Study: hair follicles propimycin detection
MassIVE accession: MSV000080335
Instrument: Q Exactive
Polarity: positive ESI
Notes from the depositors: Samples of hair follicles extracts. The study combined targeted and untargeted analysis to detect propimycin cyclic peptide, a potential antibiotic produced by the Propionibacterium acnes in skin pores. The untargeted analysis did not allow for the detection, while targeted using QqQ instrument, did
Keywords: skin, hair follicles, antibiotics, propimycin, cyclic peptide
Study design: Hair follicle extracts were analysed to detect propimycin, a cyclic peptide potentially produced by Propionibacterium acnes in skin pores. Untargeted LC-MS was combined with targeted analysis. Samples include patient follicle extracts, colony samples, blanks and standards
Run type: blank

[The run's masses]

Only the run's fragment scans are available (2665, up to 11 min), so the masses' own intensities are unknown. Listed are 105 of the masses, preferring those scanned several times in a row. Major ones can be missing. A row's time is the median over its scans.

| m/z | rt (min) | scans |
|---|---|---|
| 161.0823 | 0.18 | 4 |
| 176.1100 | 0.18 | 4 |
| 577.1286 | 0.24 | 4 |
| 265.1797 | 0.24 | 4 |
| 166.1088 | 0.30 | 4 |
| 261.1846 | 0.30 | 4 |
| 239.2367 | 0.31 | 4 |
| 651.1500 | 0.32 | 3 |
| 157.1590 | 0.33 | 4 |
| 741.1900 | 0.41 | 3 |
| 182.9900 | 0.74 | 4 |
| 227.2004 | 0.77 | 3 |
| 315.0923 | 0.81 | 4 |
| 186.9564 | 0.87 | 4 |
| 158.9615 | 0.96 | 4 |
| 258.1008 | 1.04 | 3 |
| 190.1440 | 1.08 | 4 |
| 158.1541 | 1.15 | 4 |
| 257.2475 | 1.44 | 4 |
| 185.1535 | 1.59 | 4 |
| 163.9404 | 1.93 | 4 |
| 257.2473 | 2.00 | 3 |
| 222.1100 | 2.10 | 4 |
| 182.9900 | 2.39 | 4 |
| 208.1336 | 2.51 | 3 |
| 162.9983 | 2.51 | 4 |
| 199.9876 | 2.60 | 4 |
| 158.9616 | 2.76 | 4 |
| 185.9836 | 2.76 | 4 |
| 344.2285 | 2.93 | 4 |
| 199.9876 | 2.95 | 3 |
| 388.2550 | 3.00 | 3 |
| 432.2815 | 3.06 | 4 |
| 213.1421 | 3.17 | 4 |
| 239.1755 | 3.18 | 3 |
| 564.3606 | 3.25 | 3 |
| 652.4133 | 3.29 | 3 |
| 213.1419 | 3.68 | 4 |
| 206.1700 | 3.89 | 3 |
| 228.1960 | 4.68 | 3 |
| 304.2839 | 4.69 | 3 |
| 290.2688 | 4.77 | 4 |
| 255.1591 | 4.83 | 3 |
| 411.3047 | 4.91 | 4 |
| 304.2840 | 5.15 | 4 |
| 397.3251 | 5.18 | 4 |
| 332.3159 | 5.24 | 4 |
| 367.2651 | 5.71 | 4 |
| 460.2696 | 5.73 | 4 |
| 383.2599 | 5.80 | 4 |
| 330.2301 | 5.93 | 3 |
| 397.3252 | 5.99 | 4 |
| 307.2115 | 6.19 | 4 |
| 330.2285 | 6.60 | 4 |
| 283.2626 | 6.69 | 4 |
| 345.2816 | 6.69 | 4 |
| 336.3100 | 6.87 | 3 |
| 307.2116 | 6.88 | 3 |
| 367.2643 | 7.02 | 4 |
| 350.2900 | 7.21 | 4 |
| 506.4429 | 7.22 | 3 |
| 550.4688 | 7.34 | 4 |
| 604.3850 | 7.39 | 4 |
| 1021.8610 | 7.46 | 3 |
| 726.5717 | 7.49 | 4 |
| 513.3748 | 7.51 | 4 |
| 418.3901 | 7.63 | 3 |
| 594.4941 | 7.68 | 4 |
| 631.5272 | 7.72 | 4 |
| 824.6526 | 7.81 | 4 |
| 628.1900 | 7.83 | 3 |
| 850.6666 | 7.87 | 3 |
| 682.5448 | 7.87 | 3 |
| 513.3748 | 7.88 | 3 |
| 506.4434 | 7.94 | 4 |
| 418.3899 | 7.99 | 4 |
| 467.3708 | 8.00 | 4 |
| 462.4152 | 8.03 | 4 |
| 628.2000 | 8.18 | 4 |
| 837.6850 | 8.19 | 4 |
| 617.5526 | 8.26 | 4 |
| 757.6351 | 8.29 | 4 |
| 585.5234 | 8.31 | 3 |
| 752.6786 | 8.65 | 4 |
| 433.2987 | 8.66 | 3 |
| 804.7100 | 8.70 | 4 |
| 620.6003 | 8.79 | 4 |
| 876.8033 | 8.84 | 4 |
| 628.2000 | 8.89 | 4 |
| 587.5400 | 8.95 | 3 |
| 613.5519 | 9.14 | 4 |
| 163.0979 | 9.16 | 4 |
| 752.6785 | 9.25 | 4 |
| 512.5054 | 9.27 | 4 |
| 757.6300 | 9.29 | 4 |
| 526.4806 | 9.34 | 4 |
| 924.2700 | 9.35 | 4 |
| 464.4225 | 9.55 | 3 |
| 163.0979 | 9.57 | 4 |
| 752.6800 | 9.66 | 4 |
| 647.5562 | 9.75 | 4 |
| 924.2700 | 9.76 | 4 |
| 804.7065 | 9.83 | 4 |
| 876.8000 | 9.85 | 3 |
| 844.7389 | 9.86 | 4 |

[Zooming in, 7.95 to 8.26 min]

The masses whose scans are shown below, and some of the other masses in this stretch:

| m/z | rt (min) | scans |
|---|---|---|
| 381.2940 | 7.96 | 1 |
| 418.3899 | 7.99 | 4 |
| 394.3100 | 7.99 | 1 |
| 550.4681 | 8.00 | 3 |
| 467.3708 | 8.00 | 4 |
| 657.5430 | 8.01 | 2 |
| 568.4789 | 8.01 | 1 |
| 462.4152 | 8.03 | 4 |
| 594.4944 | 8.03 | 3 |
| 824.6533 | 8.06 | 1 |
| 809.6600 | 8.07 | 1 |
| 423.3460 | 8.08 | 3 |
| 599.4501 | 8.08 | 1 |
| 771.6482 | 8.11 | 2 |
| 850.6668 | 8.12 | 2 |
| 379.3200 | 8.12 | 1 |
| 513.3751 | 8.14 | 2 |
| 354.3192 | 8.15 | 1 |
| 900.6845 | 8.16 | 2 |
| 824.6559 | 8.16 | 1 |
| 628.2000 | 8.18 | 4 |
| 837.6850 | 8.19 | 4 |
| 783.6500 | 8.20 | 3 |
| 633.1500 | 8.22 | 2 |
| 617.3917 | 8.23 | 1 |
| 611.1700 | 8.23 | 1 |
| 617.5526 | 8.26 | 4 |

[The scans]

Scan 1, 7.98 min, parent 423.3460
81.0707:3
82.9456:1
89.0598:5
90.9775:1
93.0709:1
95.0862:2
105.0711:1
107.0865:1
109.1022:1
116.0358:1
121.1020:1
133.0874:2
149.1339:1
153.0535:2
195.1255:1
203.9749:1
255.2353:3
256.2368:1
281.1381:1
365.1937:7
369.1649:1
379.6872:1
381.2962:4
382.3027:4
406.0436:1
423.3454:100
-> Neutral losses: C3H6 to 381.2962. Likely formula C24H48O4 ([M+Na]+, ion C24H48NaO4+). A better scan would help confirm this.

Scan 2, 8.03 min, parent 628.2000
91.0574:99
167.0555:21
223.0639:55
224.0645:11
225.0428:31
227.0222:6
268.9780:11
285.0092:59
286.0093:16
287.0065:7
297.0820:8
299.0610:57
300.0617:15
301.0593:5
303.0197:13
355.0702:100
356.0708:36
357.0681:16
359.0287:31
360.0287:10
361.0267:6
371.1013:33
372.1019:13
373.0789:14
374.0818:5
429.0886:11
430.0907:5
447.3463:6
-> Likely siloxane background ion.

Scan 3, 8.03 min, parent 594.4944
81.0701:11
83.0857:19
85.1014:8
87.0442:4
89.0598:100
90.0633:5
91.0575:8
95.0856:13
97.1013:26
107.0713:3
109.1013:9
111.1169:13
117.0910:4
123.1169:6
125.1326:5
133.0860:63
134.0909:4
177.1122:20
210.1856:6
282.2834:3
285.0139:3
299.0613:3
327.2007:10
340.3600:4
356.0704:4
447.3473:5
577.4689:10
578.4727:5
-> Assigned product ions: 111.1169 C8H15+, 97.1013 C7H13+, 83.0857 C6H11+. [M+NH4]+ of C32H64O8; a weak lead is CCCCCCCCC=CCCCCCCCCOCCOCCOCCOCCOCCOCCOCCO or something close to it. Class: Organooxygen compounds.

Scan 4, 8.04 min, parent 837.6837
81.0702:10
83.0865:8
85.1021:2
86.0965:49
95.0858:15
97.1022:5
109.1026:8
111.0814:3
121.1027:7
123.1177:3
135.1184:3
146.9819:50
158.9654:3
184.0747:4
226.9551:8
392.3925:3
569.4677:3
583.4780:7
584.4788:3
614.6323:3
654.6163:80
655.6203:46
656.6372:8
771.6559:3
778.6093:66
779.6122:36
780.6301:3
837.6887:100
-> Neutral losses: C3H9N to 778.6093. Low-mass fragments fit 121.1027 C9H13+, 109.1026 C8H13+, 86.0965 C5H12N+, 83.0865 C6H11+, 81.0702 C6H9+. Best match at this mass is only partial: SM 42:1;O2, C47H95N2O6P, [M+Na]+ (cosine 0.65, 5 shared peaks).

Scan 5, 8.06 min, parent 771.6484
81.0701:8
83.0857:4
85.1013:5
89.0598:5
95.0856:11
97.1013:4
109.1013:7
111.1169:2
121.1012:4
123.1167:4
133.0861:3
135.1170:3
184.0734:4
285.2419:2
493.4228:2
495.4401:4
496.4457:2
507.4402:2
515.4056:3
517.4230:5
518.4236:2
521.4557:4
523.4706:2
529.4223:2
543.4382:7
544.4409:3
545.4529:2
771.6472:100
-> Low-mass fragments fit 111.1169 C8H15+, 97.1013 C7H13+, 89.0598 C4H9O2+, 85.1013 C6H13+, 83.0857 C6H11+.

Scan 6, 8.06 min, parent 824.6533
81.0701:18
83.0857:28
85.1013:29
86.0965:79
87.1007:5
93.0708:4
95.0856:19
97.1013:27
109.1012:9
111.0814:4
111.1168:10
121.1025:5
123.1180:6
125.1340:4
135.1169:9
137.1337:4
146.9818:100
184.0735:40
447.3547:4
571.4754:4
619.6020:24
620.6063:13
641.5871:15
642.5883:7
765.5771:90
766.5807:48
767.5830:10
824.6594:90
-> Neutral losses: C3H9N to 765.5771. Best ion formula, uncertain: C48H91NO7P+. Class: Glycerophospholipids. This ion alone may not settle the call.

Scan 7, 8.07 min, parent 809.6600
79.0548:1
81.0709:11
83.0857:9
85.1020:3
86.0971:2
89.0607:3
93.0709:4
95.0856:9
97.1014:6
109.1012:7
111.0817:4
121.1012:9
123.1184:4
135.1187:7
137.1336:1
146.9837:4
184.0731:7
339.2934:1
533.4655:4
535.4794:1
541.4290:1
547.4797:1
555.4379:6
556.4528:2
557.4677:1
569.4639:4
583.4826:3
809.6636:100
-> Low-mass fragments fit 123.1184 C9H15+, 97.1014 C7H13+, 93.0709 C7H9+, 83.0857 C6H11+, 81.0709 C6H9+.

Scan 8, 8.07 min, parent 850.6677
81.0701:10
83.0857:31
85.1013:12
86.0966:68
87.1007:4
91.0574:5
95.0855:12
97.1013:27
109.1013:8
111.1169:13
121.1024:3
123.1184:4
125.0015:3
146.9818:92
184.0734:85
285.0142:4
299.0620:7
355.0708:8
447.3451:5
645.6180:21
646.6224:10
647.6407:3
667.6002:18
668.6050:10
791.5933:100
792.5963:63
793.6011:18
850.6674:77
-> Neutral losses: C3H9N to 791.5933. A weak lead: PC O-42:5, C50H92NO7P, [M+H]+.

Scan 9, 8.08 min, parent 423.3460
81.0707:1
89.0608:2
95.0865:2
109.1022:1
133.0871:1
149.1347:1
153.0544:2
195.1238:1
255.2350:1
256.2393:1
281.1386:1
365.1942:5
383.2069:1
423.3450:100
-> Ion formula C24H48NaO4+; adduct and structure open. This ion alone may not settle the call.

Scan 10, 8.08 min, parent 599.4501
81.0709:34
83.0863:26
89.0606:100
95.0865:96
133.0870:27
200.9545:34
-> Appears at about the same time as scan 3, and the two masses fit one molecule, C32H64O8, as [M+NH4]+ there and [M+Na]+ here. [M+Na]+ of C32H64O8; a weak lead is CCCCCCCCC=CCCCCCCCCOCCOCCOCCOCCOCCOCCOCCO or something close to it. Class: Organooxygen compounds. This ion alone may not settle the call.

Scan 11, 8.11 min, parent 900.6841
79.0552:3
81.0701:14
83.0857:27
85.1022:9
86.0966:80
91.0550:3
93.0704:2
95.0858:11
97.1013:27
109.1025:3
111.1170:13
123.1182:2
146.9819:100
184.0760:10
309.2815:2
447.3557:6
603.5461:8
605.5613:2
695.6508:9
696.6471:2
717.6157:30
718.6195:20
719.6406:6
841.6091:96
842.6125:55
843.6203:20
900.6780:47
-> Neutral losses: C3H9N to 841.6091. Probably PC O-44:5, C52H96NO7P, as [M+Na]+. This ion alone may not settle the call.

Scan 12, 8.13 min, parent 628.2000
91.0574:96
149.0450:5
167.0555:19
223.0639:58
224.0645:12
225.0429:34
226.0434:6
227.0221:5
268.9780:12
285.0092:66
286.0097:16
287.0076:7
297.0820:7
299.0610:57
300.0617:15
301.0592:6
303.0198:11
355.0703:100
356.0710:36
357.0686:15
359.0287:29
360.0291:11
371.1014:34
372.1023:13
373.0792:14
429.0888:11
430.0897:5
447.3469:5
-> Likely siloxane background ion.

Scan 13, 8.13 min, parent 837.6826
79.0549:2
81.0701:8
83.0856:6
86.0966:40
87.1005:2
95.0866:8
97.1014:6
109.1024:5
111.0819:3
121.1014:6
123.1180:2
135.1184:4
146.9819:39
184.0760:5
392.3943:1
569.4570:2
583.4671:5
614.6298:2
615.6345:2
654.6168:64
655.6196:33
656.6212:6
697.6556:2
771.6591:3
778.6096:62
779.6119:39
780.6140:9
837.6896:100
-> Tentative: SM 42:1;O2 (C47H95N2O6P, [M+Na]+). Sum composition; the individual chains are not resolved.

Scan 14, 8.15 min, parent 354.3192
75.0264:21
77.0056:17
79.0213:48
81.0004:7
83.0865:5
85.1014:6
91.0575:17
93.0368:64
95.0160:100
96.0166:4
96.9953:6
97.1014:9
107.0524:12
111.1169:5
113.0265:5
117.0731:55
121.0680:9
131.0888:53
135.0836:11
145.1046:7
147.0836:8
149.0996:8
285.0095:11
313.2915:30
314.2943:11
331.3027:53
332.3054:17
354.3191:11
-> Low-mass fragments fit 111.1169 C8H15+, 97.1014 C7H13+, 85.1014 C6H13+, 83.0865 C6H11+.

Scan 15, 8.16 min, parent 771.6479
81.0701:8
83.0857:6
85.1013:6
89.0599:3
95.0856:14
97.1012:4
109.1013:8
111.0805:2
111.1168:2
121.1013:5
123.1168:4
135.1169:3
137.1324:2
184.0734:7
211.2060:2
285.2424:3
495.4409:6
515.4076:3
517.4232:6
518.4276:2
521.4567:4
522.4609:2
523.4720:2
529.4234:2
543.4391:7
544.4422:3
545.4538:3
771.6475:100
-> Low-mass fragments fit 111.1168 C8H15+, 97.1012 C7H13+, 89.0599 C4H9O2+, 85.1013 C6H13+, 83.0857 C6H11+.

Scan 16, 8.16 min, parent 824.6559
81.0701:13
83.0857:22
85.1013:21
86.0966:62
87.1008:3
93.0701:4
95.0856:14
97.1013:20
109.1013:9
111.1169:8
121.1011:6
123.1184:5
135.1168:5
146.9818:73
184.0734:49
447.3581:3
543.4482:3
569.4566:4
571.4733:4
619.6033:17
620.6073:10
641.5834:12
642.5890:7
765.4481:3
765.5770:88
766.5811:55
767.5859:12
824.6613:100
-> Neutral losses: C3H9N to 765.5770. A weak lead: PC O-40:4, C48H90NO7P, [M+H]+. This ion alone may not settle the call.

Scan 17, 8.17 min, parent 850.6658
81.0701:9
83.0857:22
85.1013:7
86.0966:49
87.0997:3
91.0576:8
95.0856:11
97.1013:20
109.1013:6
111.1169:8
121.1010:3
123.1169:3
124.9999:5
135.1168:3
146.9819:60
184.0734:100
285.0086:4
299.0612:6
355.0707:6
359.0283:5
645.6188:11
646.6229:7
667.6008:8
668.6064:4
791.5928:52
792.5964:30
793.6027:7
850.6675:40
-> Neutral losses: C3H9N to 791.5928. A weak lead: PC O-42:5, C50H92NO7P, [M+H]+.

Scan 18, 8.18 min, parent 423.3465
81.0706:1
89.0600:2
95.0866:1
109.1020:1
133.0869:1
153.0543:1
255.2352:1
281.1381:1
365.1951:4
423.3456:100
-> Ion formula C26H47O4+; adduct and structure open. A better scan would help confirm this.

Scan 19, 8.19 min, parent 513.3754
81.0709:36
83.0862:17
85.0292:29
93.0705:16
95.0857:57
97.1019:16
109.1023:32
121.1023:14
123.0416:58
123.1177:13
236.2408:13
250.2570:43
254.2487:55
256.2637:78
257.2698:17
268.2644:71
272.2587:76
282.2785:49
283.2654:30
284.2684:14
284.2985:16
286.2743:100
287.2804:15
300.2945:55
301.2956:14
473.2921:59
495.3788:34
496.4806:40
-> Low-mass fragments fit 109.1023 C8H13+, 93.0705 C7H9+, 85.0292 C4H5O2+, 83.0862 C6H11+, 81.0709 C6H9+.

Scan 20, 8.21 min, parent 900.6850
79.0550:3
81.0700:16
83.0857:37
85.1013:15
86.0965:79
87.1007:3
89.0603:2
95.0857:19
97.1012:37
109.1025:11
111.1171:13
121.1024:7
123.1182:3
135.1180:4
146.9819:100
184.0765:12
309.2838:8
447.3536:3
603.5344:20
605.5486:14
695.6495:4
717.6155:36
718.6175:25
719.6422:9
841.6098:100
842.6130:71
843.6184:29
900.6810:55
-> Neutral losses: C3H9N to 841.6098. Low-mass fragments fit 111.1171 C8H15+, 97.1012 C7H13+, 86.0965 C5H12N+, 85.1013 C6H13+, 83.0857 C6H11+.

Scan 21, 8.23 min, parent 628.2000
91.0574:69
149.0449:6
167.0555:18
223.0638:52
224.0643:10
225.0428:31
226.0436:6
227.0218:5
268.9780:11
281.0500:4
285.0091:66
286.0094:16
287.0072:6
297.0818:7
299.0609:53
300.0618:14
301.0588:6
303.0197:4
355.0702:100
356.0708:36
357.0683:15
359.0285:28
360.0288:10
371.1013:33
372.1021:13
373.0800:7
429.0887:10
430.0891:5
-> Likely siloxane background ion.

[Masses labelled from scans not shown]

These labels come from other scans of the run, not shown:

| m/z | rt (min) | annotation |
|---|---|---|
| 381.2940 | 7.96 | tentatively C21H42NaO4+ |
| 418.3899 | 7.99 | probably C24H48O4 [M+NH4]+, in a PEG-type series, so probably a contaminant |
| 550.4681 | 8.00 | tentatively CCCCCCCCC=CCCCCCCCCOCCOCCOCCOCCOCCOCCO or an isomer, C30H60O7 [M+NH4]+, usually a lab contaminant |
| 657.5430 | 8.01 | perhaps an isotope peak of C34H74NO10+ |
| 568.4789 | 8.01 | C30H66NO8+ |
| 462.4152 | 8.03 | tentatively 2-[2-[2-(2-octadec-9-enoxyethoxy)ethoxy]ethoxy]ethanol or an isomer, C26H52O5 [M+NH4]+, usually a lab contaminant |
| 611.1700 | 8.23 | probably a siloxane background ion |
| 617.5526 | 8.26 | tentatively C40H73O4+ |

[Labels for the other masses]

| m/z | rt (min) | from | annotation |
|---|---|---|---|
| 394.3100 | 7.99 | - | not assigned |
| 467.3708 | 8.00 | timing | probably [M+Na]+ of the molecule that gives 462.4152 (C26H52O5), usually a lab contaminant |
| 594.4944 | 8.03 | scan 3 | tentatively CCCCCCCCC=CCCCCCCCCOCCOCCOCCOCCOCCOCCOCCO or an isomer, C32H64O8 [M+NH4]+, usually a lab contaminant |
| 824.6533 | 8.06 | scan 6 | tentatively C48H91NO7P+ |
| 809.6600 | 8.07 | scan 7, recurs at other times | not assigned (perhaps background, or a peak's tail) |
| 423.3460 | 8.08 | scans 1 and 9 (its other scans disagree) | probably C24H48O4 [M+Na]+ |
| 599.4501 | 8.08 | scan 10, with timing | probably [M+Na]+ of the molecule that gives 594.4944 (tentatively CCCCCCCCC=CCCCCCCCCOCCOCCOCCOCCOCCOCCOCCO or an isomer), usually a lab contaminant |
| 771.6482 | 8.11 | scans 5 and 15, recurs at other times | not assigned (perhaps background, or a peak's tail) |
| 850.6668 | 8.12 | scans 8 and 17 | tentatively PC O-42:5, C50H92NO7P [M+H]+ |
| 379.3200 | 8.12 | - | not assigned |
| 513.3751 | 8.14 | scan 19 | not assigned |
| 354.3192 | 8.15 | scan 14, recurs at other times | not assigned (perhaps background, or a peak's tail) |
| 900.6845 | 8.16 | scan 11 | likely PC O-44:5, C52H96NO7P [M+Na]+ |
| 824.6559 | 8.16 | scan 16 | tentatively PC O-40:4, C48H90NO7P [M+H]+ |
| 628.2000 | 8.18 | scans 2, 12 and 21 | probably a siloxane background ion |
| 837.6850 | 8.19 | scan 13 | tentatively SM 42:1;O2 or an isomer, C47H95N2O6P [M+Na]+ |
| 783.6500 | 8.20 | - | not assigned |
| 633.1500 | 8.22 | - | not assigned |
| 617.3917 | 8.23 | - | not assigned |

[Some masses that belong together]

- At 8.03 min, 2 masses probably come from one molecule, tentatively 2-[2-[2-(2-octadec-9-enoxyethoxy)ethoxy]ethoxy]ethanol or an isomer (C26H52O5), usually a lab contaminant: 462.4152 [M+NH4]+ and 467.3708 [M+Na]+.
- At 8.03 min, 2 masses probably come from one molecule, tentatively CCCCCCCCC=CCCCCCCCCOCCOCCOCCOCCOCCOCCOCCO or an isomer (C32H64O8), usually a lab contaminant: 594.4944 [M+NH4]+ and 599.4501 [M+Na]+.